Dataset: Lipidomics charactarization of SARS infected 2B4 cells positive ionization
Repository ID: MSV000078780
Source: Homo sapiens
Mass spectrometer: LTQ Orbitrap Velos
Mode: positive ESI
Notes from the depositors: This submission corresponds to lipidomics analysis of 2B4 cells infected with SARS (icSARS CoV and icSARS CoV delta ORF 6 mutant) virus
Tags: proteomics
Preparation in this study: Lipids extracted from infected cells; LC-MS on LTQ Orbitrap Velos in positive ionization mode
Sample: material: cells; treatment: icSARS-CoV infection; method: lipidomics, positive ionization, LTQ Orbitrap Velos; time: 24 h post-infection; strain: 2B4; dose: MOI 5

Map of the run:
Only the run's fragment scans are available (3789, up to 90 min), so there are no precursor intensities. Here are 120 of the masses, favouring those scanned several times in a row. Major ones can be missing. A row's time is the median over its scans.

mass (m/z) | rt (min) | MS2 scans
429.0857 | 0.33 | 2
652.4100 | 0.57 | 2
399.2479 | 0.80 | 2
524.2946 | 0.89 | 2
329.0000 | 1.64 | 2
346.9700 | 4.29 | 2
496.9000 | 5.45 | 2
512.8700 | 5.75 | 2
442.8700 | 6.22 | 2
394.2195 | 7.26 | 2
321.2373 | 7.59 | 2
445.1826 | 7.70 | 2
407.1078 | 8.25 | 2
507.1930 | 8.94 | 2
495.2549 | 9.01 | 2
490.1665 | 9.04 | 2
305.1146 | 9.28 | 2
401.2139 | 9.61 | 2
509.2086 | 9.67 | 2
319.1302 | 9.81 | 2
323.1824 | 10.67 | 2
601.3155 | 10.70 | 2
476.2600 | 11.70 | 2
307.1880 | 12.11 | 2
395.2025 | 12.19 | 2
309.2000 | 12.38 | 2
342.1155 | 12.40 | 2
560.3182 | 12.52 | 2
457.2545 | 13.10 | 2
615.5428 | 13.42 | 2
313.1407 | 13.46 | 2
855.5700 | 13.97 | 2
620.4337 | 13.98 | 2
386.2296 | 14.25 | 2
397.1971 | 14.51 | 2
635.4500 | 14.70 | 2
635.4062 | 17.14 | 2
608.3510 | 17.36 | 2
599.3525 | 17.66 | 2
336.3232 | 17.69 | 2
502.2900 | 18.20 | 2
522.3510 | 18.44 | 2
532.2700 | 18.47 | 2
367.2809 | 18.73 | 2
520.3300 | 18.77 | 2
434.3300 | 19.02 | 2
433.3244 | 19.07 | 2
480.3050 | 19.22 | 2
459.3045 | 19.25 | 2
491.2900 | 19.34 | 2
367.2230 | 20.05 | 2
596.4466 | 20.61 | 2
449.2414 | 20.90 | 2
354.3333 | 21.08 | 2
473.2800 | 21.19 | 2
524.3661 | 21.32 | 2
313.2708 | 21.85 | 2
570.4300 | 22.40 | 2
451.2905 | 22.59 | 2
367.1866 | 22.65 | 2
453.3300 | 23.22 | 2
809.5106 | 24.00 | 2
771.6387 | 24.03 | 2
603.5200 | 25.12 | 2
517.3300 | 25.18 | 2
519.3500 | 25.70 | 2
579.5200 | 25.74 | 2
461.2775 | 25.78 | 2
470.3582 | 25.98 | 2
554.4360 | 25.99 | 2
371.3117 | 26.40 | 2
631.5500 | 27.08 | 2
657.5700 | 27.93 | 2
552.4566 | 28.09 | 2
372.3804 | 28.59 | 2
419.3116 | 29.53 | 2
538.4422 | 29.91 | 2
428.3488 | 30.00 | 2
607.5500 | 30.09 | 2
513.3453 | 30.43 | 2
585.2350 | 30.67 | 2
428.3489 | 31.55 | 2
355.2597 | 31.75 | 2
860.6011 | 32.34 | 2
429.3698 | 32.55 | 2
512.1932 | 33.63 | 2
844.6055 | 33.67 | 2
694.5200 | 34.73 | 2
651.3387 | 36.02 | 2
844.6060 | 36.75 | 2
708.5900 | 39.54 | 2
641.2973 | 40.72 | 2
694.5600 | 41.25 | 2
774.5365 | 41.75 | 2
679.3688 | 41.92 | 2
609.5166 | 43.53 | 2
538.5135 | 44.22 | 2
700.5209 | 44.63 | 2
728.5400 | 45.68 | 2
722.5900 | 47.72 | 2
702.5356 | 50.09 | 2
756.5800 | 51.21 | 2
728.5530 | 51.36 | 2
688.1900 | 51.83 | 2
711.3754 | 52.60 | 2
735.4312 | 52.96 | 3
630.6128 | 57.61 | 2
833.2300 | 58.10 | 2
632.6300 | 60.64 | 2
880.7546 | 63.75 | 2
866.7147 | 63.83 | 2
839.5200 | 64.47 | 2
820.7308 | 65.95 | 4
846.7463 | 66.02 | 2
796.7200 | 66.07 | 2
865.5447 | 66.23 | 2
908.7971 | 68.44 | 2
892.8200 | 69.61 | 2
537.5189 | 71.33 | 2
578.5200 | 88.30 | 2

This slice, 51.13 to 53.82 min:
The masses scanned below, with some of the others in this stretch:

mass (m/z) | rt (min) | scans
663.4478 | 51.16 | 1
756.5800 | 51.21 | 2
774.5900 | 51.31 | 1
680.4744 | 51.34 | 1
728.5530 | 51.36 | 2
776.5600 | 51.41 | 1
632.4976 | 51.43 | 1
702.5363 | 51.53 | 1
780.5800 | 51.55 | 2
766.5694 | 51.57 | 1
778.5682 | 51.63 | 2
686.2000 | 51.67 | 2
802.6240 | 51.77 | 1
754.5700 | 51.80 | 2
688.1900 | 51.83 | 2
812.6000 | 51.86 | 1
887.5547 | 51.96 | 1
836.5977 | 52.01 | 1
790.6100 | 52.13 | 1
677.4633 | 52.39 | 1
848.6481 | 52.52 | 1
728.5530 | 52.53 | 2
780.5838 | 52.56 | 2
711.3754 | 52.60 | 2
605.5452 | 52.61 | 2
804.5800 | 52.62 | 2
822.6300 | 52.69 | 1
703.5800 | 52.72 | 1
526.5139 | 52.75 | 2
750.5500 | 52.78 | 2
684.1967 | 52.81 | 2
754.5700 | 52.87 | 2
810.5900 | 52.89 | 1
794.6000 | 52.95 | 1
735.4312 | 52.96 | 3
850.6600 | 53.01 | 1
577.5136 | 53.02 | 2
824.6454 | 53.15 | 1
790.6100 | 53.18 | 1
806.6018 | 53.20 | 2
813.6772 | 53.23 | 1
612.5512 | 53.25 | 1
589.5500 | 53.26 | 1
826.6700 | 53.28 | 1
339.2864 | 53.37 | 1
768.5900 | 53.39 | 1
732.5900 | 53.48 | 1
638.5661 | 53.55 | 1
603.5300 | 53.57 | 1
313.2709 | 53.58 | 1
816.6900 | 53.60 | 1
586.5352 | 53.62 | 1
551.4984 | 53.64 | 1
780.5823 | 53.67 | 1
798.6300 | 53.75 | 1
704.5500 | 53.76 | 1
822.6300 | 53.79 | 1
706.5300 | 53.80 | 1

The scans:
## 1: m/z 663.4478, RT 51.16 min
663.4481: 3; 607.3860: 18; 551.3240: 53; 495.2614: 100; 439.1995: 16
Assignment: Putatively Tris(2,4-di-tert-butylphenyl)phosphate (C42H63O4P, [M+H]+): CC(C)(C)c1ccc(OP(=O)(Oc2ccc(C(C)(C)C)cc2C(C)(C)C)Oc2ccc(C(C)(C)C)cc2C(C)(C)C)c(C(C)(C)C)c1.
Peak formulas, by exact mass: 439.1995 = C26H32O4P+; 495.2614 = C30H40O4P+; 551.3240 = C34H48O4P+; 607.3860 = C38H56O4P+ (loss of C4H8); 663.4481 = precursor

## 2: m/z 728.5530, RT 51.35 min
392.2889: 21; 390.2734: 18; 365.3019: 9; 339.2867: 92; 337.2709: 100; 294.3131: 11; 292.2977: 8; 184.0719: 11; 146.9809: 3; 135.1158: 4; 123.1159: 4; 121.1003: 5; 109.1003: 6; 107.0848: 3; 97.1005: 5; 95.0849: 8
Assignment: Ion C41H79NO7P+, likely [M+H]+ of C41H78NO7P; structure open.
Peak formulas, by exact mass: 95.0849 = C7H11+; 97.1005 = C7H13+; 109.1003 = C8H13+; 121.1003 = C9H13+; 123.1159 = C9H15+; 135.1158 = C10H15+; 184.0719 = C5H15NO4P+; 292.2977 = C20H38N+; 294.3131 = C20H40N+; 337.2709 = C21H37O3+; 339.2867 = C21H39O3+; 365.3019 = C23H41O3+; 390.2734 = C20H41NO4P+; 392.2889 = C20H43NO4P+

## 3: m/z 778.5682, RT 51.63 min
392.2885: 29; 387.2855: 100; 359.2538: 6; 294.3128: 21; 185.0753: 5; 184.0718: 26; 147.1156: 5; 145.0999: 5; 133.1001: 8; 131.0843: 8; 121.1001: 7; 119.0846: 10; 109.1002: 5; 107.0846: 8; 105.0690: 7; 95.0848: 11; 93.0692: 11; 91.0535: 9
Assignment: Ion formula C45H81NO7P+; adduct and structure open.
Peak formulas, by exact mass: 91.0535 = C7H7+; 93.0692 = C7H9+; 95.0848 = C7H11+; 105.0690 = C8H9+; 107.0846 = C8H11+; 109.1002 = C8H13+; 119.0846 = C9H11+; 121.1001 = C9H13+; 131.0843 = C10H11+; 133.1001 = C10H13+; 145.0999 = C11H13+; 147.1156 = C11H15+; 184.0718 = C5H15NO4P+; 294.3128 = C20H40N+; 359.2538 = C23H35O3+; 387.2855 = C25H39O3+; 392.2885 = C20H43NO4P+

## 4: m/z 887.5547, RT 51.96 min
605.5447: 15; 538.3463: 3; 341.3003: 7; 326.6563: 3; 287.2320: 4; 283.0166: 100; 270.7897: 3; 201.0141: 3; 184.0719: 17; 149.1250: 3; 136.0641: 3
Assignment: Ion C45H85NaO13P+, likely [M+Na]+ of C45H85O13P; structure open.
Peak formulas, by exact mass: 283.0166 = C6H13NaO9P+

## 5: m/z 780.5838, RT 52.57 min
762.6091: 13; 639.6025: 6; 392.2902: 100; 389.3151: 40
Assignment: Tentative composition C45H83NO7P+.
Peak formulas, by exact mass: 389.3151 = C22H46O3P+; 639.6025 = C44H79O2+

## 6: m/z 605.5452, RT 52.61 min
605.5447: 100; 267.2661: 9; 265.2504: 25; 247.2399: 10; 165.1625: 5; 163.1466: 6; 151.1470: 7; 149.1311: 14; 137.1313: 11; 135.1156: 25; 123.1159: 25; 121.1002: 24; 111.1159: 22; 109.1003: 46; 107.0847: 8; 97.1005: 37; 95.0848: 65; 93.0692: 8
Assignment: Ion C39H73O4+, likely [M+H-H2O]+ of C39H74O5; structure open.
Peak formulas, by exact mass: 93.0692 = C7H9+; 95.0848 = C7H11+; 97.1005 = C7H13+; 107.0847 = C8H11+; 109.1003 = C8H13+; 111.1159 = C8H15+; 121.1002 = C9H13+; 123.1159 = C9H15+; 135.1156 = C10H15+; 137.1313 = C10H17+; 149.1311 = C11H17+; 151.1470 = C11H19+; 163.1466 = C12H19+; 165.1625 = C12H21+; 247.2399 = C18H31+; 265.2504 = C18H33O+; 267.2661 = C18H35O+; 605.5447 = precursor

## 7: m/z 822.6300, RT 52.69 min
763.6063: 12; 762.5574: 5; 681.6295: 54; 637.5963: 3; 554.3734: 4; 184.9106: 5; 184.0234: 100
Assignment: Tentative composition C48H89NO7P+.

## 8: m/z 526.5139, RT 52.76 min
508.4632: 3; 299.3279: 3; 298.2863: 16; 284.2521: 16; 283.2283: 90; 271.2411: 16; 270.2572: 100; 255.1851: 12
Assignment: Tentative composition C33H68NO3+. This scan alone may not settle the call.

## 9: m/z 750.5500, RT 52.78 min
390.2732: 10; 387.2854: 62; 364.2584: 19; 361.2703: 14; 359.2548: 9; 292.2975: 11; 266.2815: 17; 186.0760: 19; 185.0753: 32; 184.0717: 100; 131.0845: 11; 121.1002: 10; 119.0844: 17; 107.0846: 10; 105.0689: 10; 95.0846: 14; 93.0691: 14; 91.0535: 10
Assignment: Fragments with one fitting formula: 131.0845 C10H11+, 121.1002 C9H13+, 119.0844 C9H11+, 107.0846 C8H11+, 105.0689 C8H9+, 95.0846 C7H11+, 93.0691 C7H9+, 91.0535 C7H7+. No confident formula. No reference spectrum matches.

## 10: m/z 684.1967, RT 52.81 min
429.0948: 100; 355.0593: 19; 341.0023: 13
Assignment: Reads as siloxane background ion. This scan alone may not settle the call.

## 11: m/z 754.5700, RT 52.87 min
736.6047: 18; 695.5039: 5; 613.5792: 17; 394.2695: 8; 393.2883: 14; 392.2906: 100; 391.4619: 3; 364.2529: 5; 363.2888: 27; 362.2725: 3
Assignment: Ion formula C43H81NO7P+; adduct and structure open.
Peak formulas, by exact mass: 363.2888 = C26H37N+•

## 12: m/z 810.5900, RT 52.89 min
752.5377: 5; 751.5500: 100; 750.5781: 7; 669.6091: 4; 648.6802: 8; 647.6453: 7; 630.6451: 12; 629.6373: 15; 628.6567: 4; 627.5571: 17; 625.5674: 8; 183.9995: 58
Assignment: Tentative composition C46H85NO8P+. This scan alone may not settle the call.

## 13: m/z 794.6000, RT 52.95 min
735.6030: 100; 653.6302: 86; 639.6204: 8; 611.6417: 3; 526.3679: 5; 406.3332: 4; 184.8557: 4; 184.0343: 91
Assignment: Tentative composition C46H85NO7P+. This scan alone may not settle the call.

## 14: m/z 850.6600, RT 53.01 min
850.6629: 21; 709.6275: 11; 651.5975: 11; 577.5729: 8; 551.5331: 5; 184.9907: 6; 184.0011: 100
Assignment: Tentatively the lipid PC 42:3 (C50H94NO8P, [M+H-H2O]+). This scan alone may not settle the call.
Peak formulas, by exact mass: 551.5331 = C36H71O3+; 850.6629 = precursor

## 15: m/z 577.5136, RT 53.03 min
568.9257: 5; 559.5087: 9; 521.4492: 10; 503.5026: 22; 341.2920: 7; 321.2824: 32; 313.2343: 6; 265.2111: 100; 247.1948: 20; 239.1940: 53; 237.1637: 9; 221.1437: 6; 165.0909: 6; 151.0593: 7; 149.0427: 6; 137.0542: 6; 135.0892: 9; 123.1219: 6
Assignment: Tentative composition C37H69O4+. This scan alone may not settle the call.

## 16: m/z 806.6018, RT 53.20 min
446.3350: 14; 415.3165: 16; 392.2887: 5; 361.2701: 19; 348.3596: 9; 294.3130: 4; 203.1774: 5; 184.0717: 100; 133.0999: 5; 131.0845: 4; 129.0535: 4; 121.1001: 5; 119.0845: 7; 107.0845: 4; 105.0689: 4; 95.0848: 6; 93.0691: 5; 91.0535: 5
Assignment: Tentative composition C47H85NO7P+.
Peak formulas, by exact mass: 91.0535 = C7H7+; 93.0691 = C7H9+; 95.0848 = C7H11+; 107.0845 = C8H11+; 119.0845 = C9H11+; 121.1001 = C9H13+; 129.0535 = C6H9O3+; 133.0999 = C10H13+; 184.0717 = C5H15NO4P+; 203.1774 = C15H23+; 348.3596 = C24H46N+; 361.2701 = C23H37O3+; 392.2887 = C20H43NO4P+; 415.3165 = C27H43O3+; 446.3350 = C24H49NO4P+

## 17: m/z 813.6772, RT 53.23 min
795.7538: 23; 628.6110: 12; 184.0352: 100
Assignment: Tentative composition C47H94N2O6P+. Class: Sphingolipids.
Peak formulas, by exact mass: 184.0352 = C4H11NO5P+

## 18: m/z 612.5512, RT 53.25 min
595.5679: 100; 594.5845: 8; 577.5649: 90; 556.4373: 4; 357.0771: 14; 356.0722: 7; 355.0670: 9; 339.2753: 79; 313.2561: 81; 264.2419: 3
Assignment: Ion formula C37H74NO5+; adduct and structure open. This scan alone may not settle the call. Much of the strong signal is not assigned to this ion.

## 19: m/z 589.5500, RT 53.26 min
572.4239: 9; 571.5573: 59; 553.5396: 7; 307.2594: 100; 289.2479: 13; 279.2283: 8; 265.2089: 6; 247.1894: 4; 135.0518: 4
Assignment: Ion C39H73O3+, likely [M+H]+ of C39H72O3; structure open. This scan alone may not settle the call.
Peak formulas, by exact mass: 307.2594 = C20H35O2+

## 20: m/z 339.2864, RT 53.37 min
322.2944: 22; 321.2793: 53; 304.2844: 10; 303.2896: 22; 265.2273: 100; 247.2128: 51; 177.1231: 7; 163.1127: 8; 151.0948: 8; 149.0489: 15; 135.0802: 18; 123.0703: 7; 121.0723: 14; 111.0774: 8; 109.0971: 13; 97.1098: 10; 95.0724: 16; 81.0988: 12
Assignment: Ion formula C21H39O3+; adduct and structure open. This scan alone may not settle the call. Much of the strong signal is not assigned to this ion.

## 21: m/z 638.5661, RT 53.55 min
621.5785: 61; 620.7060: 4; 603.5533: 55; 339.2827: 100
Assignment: Tentative composition C39H76NO5+. This scan alone may not settle the call. Much of the strong signal is not assigned to this ion.

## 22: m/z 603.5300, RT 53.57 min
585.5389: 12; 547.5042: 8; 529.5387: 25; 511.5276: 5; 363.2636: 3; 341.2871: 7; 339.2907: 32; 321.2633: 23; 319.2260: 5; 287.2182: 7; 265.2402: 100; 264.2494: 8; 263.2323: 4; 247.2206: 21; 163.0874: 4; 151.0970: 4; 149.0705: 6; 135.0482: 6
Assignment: Tentative composition C39H71O4+.

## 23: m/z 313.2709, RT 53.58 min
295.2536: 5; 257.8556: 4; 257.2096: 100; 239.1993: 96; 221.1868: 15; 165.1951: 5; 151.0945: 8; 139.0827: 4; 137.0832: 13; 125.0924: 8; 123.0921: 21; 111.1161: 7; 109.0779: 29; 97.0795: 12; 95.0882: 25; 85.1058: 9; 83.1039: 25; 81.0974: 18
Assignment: Tentative composition C19H37O3+.
Peak formulas, by exact mass: 111.1161 = C8H15+; 239.1993 = C15H27O2+ (loss of C4H10O); 257.2096 = C15H29O3+ (loss of C4H8)

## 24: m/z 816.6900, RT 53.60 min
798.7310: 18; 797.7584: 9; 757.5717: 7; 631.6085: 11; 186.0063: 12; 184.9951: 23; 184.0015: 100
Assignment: Tentative composition C51H92NO6+. The selected precursor is its M+2 isotope peak.

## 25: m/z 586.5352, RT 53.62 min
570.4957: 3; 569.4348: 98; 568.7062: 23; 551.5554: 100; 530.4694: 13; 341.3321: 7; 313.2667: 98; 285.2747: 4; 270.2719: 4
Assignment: Ion formula C35H72NO5+; adduct and structure open. This scan alone may not settle the call. Much of the strong signal is not assigned to this ion.

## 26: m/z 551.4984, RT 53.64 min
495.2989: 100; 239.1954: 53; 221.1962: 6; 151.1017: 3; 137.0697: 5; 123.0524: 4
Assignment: Ion formula C35H67O4+; adduct and structure open. This scan alone may not settle the call.

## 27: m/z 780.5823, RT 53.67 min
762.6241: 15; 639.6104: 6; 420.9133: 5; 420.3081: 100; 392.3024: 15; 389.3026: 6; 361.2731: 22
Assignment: Ion formula C45H83NO7P+; adduct and structure open.
Peak formulas, by exact mass: 361.2731 = C26H35N+•; 389.3026 = C25H41O3+; 420.3081 = C25H42NO4+

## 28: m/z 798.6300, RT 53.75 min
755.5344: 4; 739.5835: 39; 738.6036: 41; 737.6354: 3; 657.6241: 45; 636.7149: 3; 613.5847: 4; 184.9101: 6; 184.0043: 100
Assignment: Tentative composition C46H89NO7P+. This scan alone may not settle the call.

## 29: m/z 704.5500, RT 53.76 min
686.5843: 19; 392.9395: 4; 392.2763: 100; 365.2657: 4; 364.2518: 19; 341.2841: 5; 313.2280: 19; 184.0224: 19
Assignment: Tentative composition C39H79NO7P+. This scan alone may not settle the call.

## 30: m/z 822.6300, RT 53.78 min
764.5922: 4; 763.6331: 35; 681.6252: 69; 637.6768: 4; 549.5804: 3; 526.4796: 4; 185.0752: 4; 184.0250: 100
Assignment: Ion formula C48H89NO7P+; adduct and structure open. This scan alone may not settle the call.
Peak formulas, by exact mass: 526.4796 = C32H64NO4+; 681.6252 = C43H86O3P+; 763.6331 = C47H88O5P+ (loss of CHNO2); 764.5922 = C45H83NO6P+ (loss of C3H6O)

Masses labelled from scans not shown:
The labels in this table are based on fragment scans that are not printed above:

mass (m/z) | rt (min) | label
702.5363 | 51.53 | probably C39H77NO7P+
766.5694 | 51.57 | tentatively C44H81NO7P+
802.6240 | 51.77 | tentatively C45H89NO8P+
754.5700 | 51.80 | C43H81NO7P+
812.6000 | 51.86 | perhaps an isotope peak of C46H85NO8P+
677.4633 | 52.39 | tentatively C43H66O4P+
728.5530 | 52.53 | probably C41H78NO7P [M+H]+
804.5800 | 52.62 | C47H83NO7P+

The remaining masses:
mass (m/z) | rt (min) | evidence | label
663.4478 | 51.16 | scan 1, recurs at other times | putatively Tris(2,4-di-tert-butylphenyl)phosphate, C42H63O4P [M+H]+, usually a lab contaminant (perhaps background, or a peak's tail)
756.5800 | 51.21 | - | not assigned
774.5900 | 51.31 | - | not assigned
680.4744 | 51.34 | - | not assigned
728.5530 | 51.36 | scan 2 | probably C41H78NO7P [M+H]+
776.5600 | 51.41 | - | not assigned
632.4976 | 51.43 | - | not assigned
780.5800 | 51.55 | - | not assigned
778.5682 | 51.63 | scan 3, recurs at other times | C45H81NO7P+ (perhaps background, or a peak's tail)
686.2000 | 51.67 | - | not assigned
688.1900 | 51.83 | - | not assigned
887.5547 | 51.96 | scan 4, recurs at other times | probably C45H85O13P [M+Na]+ (perhaps background, or a peak's tail)
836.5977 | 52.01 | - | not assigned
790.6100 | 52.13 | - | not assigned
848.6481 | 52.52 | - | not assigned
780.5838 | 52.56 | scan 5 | tentatively C45H83NO7P+
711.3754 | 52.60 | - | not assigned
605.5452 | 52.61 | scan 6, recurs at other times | probably C39H74O5 [M+H-H2O]+ (perhaps background, or a peak's tail)
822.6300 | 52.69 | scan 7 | tentatively C48H89NO7P+
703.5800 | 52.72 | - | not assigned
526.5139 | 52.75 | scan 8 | tentatively C33H68NO3+
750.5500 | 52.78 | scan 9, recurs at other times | not assigned (perhaps background, or a peak's tail)
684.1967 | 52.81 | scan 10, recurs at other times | probably a siloxane background ion (perhaps background, or a peak's tail)
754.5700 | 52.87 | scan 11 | C43H81NO7P+
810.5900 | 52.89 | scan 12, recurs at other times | tentatively C46H85NO8P+ (perhaps background, or a peak's tail)
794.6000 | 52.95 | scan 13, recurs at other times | tentatively C46H85NO7P+ (perhaps background, or a peak's tail)
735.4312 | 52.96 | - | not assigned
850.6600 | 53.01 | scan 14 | tentatively PC 42:3, C50H94NO8P [M+H-H2O]+
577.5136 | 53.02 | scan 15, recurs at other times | tentatively C37H69O4+ (perhaps background, or a peak's tail)
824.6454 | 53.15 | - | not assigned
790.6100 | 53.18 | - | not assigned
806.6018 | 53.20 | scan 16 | tentatively C47H85NO7P+
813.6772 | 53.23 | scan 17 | tentatively C47H94N2O6P+
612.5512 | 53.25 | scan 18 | probably C37H74NO5+ (the spectrum may be mixed)
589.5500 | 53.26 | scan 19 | probably C39H72O3 [M+H]+
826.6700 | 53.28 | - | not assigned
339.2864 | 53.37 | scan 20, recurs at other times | probably C21H39O3+ (the spectrum may be mixed) (perhaps background, or a peak's tail)
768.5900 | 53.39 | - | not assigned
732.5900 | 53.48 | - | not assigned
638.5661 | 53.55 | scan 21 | tentatively C39H76NO5+ (the spectrum may be mixed)
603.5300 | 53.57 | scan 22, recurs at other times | tentatively C39H71O4+ (perhaps background, or a peak's tail)
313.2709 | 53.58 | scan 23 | tentatively C19H37O3+
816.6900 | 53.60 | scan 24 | perhaps an isotope peak of C51H92NO6+
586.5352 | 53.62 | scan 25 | probably C35H72NO5+ (the spectrum may be mixed)
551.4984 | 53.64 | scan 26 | probably C35H67O4+
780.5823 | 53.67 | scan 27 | C45H83NO7P+
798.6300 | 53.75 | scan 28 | tentatively C46H89NO7P+
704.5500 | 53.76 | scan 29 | tentatively C39H79NO7P+
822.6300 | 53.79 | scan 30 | probably C48H89NO7P+
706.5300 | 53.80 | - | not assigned